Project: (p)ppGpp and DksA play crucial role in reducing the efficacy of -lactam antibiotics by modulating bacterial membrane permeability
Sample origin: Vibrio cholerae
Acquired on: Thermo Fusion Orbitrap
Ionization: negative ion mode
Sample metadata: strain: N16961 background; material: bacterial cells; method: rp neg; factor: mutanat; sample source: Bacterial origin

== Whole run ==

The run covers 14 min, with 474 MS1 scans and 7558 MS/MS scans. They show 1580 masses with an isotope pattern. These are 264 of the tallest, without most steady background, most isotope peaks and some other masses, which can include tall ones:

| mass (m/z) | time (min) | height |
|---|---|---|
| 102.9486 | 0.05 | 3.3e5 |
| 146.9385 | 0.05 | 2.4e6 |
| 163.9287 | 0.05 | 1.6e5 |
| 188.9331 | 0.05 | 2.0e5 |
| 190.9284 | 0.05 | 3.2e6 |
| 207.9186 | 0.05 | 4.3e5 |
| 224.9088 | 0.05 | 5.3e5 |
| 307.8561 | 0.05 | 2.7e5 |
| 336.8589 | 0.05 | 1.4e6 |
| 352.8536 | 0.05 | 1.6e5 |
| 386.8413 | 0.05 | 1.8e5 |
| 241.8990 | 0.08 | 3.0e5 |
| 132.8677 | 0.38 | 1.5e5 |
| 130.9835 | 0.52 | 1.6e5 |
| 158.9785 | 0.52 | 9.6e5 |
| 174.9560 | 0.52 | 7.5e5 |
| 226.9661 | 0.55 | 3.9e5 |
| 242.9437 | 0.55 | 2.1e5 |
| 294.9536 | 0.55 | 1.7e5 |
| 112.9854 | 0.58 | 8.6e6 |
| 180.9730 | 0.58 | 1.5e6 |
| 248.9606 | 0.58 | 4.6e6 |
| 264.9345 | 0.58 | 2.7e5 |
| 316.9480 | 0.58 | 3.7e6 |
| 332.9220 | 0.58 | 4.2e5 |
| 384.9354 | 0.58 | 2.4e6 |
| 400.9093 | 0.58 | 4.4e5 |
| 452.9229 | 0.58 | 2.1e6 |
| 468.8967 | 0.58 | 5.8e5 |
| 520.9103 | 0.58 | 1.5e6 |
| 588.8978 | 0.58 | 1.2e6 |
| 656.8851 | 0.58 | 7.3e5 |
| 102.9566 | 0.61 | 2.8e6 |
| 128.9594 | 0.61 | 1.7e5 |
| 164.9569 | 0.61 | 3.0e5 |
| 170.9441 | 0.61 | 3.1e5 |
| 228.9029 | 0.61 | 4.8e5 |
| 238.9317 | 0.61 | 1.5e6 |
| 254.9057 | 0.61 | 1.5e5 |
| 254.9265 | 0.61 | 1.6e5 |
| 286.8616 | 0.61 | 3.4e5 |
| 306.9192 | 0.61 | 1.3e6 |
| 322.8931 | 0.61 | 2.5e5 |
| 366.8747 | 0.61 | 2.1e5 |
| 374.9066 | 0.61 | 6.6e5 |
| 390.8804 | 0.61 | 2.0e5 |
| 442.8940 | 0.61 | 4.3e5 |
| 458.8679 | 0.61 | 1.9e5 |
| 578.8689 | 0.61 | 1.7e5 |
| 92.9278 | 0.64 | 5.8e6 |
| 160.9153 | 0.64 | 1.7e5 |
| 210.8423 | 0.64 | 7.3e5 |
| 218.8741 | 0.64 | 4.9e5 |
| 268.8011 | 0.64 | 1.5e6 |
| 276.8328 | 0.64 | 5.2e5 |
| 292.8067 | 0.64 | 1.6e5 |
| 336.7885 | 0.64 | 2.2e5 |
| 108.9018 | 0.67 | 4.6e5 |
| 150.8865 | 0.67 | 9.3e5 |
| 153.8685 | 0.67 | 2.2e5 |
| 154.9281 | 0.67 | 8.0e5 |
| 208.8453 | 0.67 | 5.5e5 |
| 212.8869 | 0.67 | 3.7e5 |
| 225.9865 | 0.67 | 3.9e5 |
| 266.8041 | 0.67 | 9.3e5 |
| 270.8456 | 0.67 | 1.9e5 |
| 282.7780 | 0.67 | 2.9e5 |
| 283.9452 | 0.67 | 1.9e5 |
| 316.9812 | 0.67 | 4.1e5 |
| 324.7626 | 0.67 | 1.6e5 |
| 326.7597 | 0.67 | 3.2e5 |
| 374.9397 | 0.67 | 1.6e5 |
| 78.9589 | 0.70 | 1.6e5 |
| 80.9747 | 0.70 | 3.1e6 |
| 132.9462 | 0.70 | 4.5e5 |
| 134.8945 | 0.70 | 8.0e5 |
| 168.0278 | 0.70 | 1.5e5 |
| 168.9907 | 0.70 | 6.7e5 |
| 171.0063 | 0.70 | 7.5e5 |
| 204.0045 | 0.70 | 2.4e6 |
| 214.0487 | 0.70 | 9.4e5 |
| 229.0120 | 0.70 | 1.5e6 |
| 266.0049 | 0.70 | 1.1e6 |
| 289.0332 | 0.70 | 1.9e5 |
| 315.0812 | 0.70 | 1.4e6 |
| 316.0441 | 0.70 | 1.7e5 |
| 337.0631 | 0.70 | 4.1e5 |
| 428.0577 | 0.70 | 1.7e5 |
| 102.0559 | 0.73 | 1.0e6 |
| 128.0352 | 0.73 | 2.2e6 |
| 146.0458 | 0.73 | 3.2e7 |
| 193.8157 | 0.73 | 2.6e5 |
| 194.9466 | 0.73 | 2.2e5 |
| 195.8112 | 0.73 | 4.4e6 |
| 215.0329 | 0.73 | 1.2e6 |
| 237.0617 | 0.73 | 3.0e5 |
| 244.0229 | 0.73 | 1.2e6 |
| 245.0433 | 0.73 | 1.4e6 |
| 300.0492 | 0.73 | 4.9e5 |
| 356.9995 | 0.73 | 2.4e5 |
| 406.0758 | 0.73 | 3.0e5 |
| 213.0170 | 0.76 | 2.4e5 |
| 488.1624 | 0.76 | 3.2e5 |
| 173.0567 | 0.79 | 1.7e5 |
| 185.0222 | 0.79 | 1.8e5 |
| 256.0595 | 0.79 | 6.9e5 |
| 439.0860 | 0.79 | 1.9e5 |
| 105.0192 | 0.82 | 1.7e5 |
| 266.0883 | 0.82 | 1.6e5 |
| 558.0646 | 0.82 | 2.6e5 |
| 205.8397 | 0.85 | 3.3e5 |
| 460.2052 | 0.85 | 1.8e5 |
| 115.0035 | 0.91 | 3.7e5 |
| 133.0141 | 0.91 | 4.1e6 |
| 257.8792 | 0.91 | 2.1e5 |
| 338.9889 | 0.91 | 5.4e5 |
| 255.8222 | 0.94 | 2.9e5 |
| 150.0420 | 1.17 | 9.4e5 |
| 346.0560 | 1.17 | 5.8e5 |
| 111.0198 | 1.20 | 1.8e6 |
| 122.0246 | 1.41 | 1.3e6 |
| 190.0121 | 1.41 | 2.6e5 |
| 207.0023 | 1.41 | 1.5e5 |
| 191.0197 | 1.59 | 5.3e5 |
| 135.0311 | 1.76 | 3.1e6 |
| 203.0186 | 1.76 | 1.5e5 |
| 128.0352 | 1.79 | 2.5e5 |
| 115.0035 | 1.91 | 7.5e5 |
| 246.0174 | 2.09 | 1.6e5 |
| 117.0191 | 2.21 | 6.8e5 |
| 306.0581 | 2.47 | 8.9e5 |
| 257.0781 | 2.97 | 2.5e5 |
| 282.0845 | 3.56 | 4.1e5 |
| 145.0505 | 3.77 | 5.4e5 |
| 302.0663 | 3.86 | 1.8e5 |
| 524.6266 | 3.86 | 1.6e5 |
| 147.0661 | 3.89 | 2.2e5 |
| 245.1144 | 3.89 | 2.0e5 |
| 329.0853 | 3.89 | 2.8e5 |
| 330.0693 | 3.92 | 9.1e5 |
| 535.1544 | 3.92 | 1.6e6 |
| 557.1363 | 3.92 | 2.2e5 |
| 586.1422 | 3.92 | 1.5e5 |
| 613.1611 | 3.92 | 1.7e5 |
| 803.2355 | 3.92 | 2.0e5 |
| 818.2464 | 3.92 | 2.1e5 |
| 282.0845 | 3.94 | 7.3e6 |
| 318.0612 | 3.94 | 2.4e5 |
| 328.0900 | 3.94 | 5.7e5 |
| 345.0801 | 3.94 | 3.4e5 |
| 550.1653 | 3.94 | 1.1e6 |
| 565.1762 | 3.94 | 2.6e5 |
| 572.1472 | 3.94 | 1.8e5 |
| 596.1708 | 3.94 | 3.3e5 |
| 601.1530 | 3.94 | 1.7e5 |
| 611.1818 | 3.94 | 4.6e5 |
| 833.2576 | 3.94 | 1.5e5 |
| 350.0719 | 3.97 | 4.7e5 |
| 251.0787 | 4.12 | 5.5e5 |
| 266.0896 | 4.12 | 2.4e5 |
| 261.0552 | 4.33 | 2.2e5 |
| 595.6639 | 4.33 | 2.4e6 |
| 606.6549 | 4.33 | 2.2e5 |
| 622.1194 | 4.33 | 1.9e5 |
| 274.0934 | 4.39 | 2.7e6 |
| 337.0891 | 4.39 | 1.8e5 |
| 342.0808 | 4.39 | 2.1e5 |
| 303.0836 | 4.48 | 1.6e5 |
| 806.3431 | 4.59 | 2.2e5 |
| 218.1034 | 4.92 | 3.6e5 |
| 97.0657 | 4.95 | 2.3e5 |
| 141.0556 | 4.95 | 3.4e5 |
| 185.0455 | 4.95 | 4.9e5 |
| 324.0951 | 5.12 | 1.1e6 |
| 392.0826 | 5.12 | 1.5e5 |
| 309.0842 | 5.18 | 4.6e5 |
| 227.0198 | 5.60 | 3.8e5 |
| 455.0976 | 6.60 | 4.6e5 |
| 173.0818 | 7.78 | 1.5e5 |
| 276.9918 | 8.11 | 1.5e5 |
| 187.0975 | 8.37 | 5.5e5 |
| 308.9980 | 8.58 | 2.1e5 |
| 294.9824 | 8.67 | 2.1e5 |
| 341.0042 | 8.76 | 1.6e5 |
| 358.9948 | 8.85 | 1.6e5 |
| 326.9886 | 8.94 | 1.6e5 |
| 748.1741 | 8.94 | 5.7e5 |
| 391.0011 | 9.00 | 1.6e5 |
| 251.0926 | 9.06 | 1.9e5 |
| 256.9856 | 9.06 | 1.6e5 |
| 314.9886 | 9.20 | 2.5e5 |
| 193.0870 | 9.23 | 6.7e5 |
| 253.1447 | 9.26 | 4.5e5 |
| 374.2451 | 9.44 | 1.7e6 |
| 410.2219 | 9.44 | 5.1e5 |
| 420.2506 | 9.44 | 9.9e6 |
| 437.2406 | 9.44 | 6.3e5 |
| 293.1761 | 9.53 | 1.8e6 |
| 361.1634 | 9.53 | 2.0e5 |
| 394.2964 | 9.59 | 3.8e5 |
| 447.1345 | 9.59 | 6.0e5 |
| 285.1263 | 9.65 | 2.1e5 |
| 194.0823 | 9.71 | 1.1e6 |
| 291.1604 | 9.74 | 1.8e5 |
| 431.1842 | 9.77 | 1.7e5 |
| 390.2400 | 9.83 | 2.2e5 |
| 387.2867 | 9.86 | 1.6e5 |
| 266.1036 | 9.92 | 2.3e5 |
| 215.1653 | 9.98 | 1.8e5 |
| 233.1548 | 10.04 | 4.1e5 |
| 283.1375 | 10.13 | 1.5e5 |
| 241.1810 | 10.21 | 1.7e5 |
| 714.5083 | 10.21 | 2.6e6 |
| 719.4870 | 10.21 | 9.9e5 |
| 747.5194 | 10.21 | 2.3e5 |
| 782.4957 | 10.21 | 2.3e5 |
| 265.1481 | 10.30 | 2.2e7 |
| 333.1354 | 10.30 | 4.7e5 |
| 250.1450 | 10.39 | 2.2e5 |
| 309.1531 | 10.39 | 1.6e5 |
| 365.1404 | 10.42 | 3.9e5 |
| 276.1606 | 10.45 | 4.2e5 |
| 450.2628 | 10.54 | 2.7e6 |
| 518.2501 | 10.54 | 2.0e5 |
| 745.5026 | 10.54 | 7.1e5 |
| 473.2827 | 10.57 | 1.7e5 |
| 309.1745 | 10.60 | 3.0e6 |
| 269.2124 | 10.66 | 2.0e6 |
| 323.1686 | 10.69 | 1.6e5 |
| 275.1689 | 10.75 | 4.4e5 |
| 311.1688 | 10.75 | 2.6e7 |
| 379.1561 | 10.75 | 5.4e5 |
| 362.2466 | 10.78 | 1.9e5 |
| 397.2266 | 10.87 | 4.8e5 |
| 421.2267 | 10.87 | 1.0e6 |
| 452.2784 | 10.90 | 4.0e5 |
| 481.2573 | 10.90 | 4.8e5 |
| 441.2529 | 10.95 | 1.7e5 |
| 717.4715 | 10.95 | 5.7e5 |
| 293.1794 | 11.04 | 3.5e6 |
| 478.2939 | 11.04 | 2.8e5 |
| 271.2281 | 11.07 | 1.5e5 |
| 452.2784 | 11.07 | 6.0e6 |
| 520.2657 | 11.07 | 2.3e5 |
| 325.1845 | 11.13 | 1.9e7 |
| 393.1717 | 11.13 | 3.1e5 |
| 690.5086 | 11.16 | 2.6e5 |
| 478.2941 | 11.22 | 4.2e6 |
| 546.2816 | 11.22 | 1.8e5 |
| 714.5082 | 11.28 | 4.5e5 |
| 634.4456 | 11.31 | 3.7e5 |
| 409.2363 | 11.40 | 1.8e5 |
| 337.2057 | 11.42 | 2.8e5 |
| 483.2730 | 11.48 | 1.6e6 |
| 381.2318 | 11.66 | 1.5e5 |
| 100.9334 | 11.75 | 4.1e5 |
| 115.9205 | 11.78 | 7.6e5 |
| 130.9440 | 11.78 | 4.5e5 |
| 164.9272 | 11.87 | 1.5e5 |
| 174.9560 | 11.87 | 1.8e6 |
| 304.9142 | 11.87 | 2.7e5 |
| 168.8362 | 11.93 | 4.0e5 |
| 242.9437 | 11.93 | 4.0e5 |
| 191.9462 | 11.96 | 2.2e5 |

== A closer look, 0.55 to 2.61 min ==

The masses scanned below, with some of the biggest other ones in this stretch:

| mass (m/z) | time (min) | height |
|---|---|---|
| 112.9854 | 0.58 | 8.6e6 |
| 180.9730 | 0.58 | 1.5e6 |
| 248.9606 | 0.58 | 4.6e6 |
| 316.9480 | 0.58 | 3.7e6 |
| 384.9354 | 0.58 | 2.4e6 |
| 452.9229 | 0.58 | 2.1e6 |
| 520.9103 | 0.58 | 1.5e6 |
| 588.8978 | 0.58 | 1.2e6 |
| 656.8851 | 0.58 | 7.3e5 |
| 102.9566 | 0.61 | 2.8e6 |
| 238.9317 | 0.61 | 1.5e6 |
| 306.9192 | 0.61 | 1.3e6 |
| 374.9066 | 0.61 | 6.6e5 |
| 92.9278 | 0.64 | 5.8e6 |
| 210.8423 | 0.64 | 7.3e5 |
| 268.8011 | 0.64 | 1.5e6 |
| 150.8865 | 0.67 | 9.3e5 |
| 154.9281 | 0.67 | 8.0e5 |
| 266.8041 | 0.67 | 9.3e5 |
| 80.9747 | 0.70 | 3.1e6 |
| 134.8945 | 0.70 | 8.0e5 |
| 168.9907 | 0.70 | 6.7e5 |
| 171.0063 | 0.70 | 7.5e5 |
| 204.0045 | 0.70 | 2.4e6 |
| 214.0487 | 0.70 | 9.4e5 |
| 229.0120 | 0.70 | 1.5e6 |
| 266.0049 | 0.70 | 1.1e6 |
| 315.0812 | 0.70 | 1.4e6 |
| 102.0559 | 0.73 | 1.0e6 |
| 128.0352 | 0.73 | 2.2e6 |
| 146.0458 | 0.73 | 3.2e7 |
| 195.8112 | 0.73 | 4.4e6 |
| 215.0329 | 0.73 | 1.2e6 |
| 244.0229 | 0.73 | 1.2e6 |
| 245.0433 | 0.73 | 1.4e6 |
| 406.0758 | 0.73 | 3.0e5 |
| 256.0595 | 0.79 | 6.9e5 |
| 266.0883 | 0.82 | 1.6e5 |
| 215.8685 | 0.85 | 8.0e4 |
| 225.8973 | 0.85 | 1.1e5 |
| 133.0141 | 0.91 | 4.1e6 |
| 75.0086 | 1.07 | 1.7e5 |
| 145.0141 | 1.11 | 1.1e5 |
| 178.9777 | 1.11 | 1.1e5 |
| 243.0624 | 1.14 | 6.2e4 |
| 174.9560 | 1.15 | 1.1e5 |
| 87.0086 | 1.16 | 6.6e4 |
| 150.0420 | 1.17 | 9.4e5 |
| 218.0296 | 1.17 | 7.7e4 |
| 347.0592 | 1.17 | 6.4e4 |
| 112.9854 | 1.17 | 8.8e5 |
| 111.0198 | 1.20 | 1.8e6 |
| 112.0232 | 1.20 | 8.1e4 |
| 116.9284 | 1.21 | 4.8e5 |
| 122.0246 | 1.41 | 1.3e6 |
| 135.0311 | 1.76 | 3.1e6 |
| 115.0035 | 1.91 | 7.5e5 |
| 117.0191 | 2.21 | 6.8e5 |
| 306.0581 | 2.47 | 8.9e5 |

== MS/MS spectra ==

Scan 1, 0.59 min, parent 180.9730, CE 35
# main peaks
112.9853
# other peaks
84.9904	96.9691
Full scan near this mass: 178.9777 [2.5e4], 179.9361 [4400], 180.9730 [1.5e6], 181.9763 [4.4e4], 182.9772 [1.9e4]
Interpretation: Likely formula C2HF3O2 ([M-H+HCOONa]-, ion C3HF3NaO4-). Another ion of the same compound would help confirm this.
Annotated peaks:
84.9904: CF3O- (C2HNaO3 lost)
112.9853: C2F3O2- (CHNaO2 lost)

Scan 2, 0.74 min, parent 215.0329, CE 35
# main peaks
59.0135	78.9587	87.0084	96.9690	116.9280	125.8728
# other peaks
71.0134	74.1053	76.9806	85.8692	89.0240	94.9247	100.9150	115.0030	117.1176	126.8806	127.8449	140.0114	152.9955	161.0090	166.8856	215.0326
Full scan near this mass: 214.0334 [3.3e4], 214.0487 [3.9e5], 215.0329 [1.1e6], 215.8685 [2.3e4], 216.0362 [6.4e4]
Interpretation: Likely formula C5H13O7P ([M-H]-, ion C5H12O7P-).
Annotated peaks:
59.0135: C2H3O2- (C3H9O5P lost)
71.0134: C3H3O2-
78.9587: O3P- (C5H12O4 lost)
87.0084: C3H3O3-
89.0240: C3H5O3- (C2H7O4P lost)
96.9690: H2O4P- (C5H10O3 lost)
115.0030: C4H3O4-
152.9955: C3H6O5P- (C2H6O2 lost)
215.0326: precursor

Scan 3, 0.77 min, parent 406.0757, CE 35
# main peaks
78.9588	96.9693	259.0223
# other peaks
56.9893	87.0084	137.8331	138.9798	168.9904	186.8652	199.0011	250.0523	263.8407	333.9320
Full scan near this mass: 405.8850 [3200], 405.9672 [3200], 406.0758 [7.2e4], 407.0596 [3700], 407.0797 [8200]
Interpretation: The ion is C11H21NO13P-.
Annotated peaks:
78.9588: O3P-
87.0084: C3H3O3-
96.9693: H2O4P-
138.9798: C2H4O5P-
168.9904: C3H6O6P-
199.0011: C4H8O7P-
259.0223: C6H12O9P- (C5H9NO4 lost)

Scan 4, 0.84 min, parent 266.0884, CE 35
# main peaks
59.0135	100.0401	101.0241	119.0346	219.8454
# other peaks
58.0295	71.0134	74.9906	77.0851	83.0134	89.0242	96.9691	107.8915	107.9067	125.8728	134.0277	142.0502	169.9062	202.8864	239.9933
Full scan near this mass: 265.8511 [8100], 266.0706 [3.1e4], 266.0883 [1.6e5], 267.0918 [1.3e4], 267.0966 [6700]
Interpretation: The ion is C9H16NO8-. Class: Organooxygen compounds.
Annotated peaks:
58.0295: C2H4NO-
59.0135: C2H3O2-
71.0134: C3H3O2- (C6H13NO6 lost)
83.0134: C4H3O2- (C5H13NO6 lost)
89.0242: C3H5O3- (C6H11NO5 lost)
100.0401: C4H6NO2- (C5H10O6 lost)
101.0241: C4H5O3- (C5H11NO5 lost)
119.0346: C4H7O4- (C5H9NO4 lost)
142.0502: C6H8NO3- (C3H8O5 lost)

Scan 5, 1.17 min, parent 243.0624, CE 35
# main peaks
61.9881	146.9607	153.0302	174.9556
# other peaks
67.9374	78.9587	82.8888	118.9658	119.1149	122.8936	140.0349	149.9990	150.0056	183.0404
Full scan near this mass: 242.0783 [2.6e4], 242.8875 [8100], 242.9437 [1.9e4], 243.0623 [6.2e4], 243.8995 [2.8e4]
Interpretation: The ion is C9H11N2O6-.
Annotated peaks:
140.0349: C6H6NO3- (C3H5NO3 lost)
153.0302: C6H5N2O3- (C3H6O3 lost)
183.0404: C7H7N2O4- (C2H4O2 lost)

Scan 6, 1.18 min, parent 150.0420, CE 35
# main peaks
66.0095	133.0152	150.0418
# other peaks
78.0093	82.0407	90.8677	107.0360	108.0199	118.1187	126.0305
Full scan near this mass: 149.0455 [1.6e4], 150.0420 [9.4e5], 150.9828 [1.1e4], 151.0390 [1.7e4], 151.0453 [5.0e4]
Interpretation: Level 2: guanine | C5H5N5O | [M-H]- | Nc1nc2nc[nH]c2c(=O)[nH]1. (Imidazopyrimidines).
Annotated peaks:
78.0093: C3N3- (C2H4N2O lost)
82.0407: C3H4N3- (C2N2O lost)
107.0360: C4H3N4- (HNCO lost)
108.0199: C4H2N3O- (CH2N2 lost)
150.0418: precursor

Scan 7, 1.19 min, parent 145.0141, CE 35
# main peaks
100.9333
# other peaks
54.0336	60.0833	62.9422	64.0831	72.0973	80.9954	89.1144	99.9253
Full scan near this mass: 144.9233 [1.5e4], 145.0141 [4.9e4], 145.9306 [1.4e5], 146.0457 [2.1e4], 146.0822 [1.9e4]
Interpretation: The ion is C5H5O5-. A better scan would help confirm this. Some main peaks are unassigned, so the spectrum may be mixed.

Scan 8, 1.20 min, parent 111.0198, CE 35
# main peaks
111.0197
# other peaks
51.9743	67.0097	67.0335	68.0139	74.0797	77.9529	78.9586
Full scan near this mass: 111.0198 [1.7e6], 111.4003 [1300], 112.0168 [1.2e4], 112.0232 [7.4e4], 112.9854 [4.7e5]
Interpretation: Best ion formula, uncertain: C4H3N2O2-. A better scan would help confirm this.

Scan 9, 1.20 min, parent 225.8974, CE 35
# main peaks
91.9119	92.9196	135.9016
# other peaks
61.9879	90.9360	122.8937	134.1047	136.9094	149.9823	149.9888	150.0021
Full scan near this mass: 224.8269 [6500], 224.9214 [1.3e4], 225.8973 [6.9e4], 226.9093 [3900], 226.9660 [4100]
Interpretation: Reads as inorganic or metal-containing ion.

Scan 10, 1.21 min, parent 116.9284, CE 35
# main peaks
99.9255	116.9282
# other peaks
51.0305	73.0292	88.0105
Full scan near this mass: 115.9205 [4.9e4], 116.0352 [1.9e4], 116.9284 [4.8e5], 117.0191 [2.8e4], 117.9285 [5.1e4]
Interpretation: Reads as inorganic or metal-containing ion.

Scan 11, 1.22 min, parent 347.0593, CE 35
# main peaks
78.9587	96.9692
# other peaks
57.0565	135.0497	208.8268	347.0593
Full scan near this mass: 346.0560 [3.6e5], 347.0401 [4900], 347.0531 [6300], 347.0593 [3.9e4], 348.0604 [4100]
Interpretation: Likely adenosine 5'-monophosphate, Nc1ncnc2c1ncn2C1OC(COP(=O)(O)O)C(O)C1O (C10H14N5O7P, [M-H]-). Class: Purine nucleotides. The selected precursor is its M+1 isotope peak.

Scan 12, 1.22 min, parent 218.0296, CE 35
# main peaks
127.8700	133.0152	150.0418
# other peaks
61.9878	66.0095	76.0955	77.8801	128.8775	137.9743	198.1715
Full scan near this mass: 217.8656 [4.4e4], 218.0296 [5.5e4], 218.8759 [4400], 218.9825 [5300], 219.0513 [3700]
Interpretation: Appears at about the same time as scan 6, and the two masses fit one molecule, C5H5N5O, as [M-H]- there and [M-H+HCOONa]- here. So this ion is probably C6H5N5NaO3-.

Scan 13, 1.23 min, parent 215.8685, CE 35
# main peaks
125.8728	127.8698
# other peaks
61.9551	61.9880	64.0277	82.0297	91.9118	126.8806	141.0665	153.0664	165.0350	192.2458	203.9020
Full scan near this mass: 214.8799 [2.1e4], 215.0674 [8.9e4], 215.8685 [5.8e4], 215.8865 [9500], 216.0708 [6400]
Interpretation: Reads as inorganic or metal-containing ion.

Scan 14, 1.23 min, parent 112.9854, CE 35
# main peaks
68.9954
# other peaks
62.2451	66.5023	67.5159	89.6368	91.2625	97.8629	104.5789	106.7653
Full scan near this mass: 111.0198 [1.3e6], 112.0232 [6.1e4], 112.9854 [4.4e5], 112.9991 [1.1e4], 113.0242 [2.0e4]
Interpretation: Likely formula C2HF3O2 ([M-H]-, ion C2F3O2-). A better scan would help confirm this.
Annotated peaks:
68.9954: CF3- (CO2 lost)
Possible structures for C2HF3O2 [M-H]- (probability):
Trifluoroacetic acid, O=C(O)C(F)(F)F, p=43%
2,2-difluoro-2-hydroxyacetyl fluoride, O=C(F)C(O)(F)F, p=6%
not listed, p=51%

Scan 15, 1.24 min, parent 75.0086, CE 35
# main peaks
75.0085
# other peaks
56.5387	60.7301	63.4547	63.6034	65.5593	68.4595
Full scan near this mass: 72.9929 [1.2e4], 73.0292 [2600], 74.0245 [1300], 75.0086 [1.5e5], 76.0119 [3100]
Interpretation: The ion is C2H3O3-. A better scan would help confirm this.

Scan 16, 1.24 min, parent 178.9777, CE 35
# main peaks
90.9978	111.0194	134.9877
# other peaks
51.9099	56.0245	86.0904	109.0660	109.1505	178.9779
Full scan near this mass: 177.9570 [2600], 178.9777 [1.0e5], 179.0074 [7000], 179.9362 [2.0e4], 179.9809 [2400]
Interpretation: Mass differences fit CO2 to 134.9877. No formula scored well. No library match.

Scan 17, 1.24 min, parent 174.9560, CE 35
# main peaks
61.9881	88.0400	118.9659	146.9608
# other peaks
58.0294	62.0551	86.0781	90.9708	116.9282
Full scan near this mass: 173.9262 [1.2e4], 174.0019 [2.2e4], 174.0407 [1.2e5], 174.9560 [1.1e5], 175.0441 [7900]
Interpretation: Reads as inorganic or metal-containing ion.

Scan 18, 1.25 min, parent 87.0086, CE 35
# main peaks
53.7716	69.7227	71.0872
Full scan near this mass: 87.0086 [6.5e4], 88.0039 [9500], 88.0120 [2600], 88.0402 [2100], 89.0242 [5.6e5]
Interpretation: Best ion formula, uncertain: C3H3O3-. Another ion of the same compound would help confirm this. Some main peaks are unassigned, so the spectrum may be mixed.

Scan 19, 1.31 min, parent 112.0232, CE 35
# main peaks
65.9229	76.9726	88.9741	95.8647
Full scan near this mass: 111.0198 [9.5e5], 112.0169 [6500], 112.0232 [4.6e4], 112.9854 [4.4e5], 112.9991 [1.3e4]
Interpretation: Reads as inorganic or metal-containing ion.

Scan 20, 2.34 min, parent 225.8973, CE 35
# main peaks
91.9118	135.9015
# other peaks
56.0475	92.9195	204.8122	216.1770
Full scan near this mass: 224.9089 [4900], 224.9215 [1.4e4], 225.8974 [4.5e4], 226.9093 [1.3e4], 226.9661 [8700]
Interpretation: Reads as inorganic or metal-containing ion.

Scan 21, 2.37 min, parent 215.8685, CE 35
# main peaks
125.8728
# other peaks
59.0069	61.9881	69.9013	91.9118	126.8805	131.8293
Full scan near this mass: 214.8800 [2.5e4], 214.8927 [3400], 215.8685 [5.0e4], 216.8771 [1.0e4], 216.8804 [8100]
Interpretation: Reads as inorganic or metal-containing ion.

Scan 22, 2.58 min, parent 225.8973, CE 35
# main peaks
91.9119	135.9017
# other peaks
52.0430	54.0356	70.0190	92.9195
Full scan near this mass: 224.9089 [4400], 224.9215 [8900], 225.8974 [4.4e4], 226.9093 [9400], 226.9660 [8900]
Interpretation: Reads as inorganic or metal-containing ion.

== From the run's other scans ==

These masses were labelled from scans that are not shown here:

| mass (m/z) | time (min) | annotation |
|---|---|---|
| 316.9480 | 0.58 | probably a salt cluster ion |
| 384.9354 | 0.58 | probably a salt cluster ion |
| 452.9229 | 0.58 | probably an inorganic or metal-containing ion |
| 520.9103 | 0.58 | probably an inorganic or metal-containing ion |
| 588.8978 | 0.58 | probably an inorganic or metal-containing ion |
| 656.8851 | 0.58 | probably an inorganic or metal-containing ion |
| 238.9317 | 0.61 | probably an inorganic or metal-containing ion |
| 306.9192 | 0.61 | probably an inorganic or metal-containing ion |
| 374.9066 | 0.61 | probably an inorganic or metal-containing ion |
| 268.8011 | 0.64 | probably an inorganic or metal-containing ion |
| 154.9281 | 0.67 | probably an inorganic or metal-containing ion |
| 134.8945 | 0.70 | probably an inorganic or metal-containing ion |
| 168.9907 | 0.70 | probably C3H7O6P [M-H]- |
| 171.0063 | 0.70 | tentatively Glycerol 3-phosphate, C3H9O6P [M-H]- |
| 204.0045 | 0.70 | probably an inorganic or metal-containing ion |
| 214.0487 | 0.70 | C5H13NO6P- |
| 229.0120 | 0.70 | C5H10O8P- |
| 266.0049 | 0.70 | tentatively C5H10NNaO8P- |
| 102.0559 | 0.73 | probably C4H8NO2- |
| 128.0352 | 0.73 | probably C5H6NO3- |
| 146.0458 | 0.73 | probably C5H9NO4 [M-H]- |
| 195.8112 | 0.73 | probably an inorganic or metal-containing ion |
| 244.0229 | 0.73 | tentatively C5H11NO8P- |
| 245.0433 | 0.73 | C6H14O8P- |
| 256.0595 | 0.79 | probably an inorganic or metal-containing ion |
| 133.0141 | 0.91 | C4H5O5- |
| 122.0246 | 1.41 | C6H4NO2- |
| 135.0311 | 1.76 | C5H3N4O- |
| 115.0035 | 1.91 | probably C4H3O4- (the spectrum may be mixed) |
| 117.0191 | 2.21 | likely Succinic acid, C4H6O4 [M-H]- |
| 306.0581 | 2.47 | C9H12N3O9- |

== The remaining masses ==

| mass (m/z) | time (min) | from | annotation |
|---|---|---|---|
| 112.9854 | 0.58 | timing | probably [M-H]- of the molecule that gives 180.9730 (C2HF3O2) |
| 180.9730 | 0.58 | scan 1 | probably C2HF3O2 [M-H+HCOONa]- |
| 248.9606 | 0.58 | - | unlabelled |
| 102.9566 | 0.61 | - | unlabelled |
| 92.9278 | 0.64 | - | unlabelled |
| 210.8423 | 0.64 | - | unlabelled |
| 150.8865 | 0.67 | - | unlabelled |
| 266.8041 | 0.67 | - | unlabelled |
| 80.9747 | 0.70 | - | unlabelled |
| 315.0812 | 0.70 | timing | probably [2M+Na-2H]- of the molecule that gives 146.0458 (C5H9NO4) |
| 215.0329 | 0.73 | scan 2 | probably C5H13O7P [M-H]- |
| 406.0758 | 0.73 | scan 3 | C11H21NO13P- |
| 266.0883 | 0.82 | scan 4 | C9H16NO8- |
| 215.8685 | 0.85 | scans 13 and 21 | probably an inorganic or metal-containing ion |
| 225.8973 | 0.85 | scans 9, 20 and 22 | probably an inorganic or metal-containing ion |
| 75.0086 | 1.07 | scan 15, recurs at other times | probably C2H3O3- (perhaps background, or a peak's tail) |
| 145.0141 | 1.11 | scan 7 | probably C5H5O5- (the spectrum may be mixed) |
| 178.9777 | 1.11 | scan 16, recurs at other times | unlabelled (perhaps background, or a peak's tail) |
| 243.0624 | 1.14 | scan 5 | C9H11N2O6- |
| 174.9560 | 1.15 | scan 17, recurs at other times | probably an inorganic or metal-containing ion (perhaps background, or a peak's tail) |
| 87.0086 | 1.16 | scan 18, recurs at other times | tentatively C3H3O3- (the spectrum may be mixed) (perhaps background, or a peak's tail) |
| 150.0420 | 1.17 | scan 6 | putatively guanine, C5H5N5O [M-H]- |
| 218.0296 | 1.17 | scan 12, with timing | probably [M-H+HCOONa]- of the molecule that gives 150.0420 (putatively guanine) |
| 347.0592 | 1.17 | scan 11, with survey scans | probably an isotope peak of 346.0560 |
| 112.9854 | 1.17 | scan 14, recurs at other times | probably C2HF3O2 [M-H]- (perhaps background, or a peak's tail) |
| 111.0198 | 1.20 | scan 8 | tentatively C4H3N2O2- |
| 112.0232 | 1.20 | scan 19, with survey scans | probably an isotope peak of 111.0198 |
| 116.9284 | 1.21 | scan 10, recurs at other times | probably an inorganic or metal-containing ion (perhaps background, or a peak's tail) |

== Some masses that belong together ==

- At 0.58 min, 2 masses probably come from one molecule, C2HF3O2: 180.9730 [M-H+HCOONa]- and 112.9854 [M-H]-.
- At 0.73 min, 2 masses probably come from one molecule, C5H9NO4: 146.0458 [M-H]- and 315.0812 [2M+Na-2H]-.
- At 1.17 min, 2 masses probably come from one molecule, putatively guanine (C5H5N5O): 150.0420 [M-H]- and 218.0296 [M-H+HCOONa]-.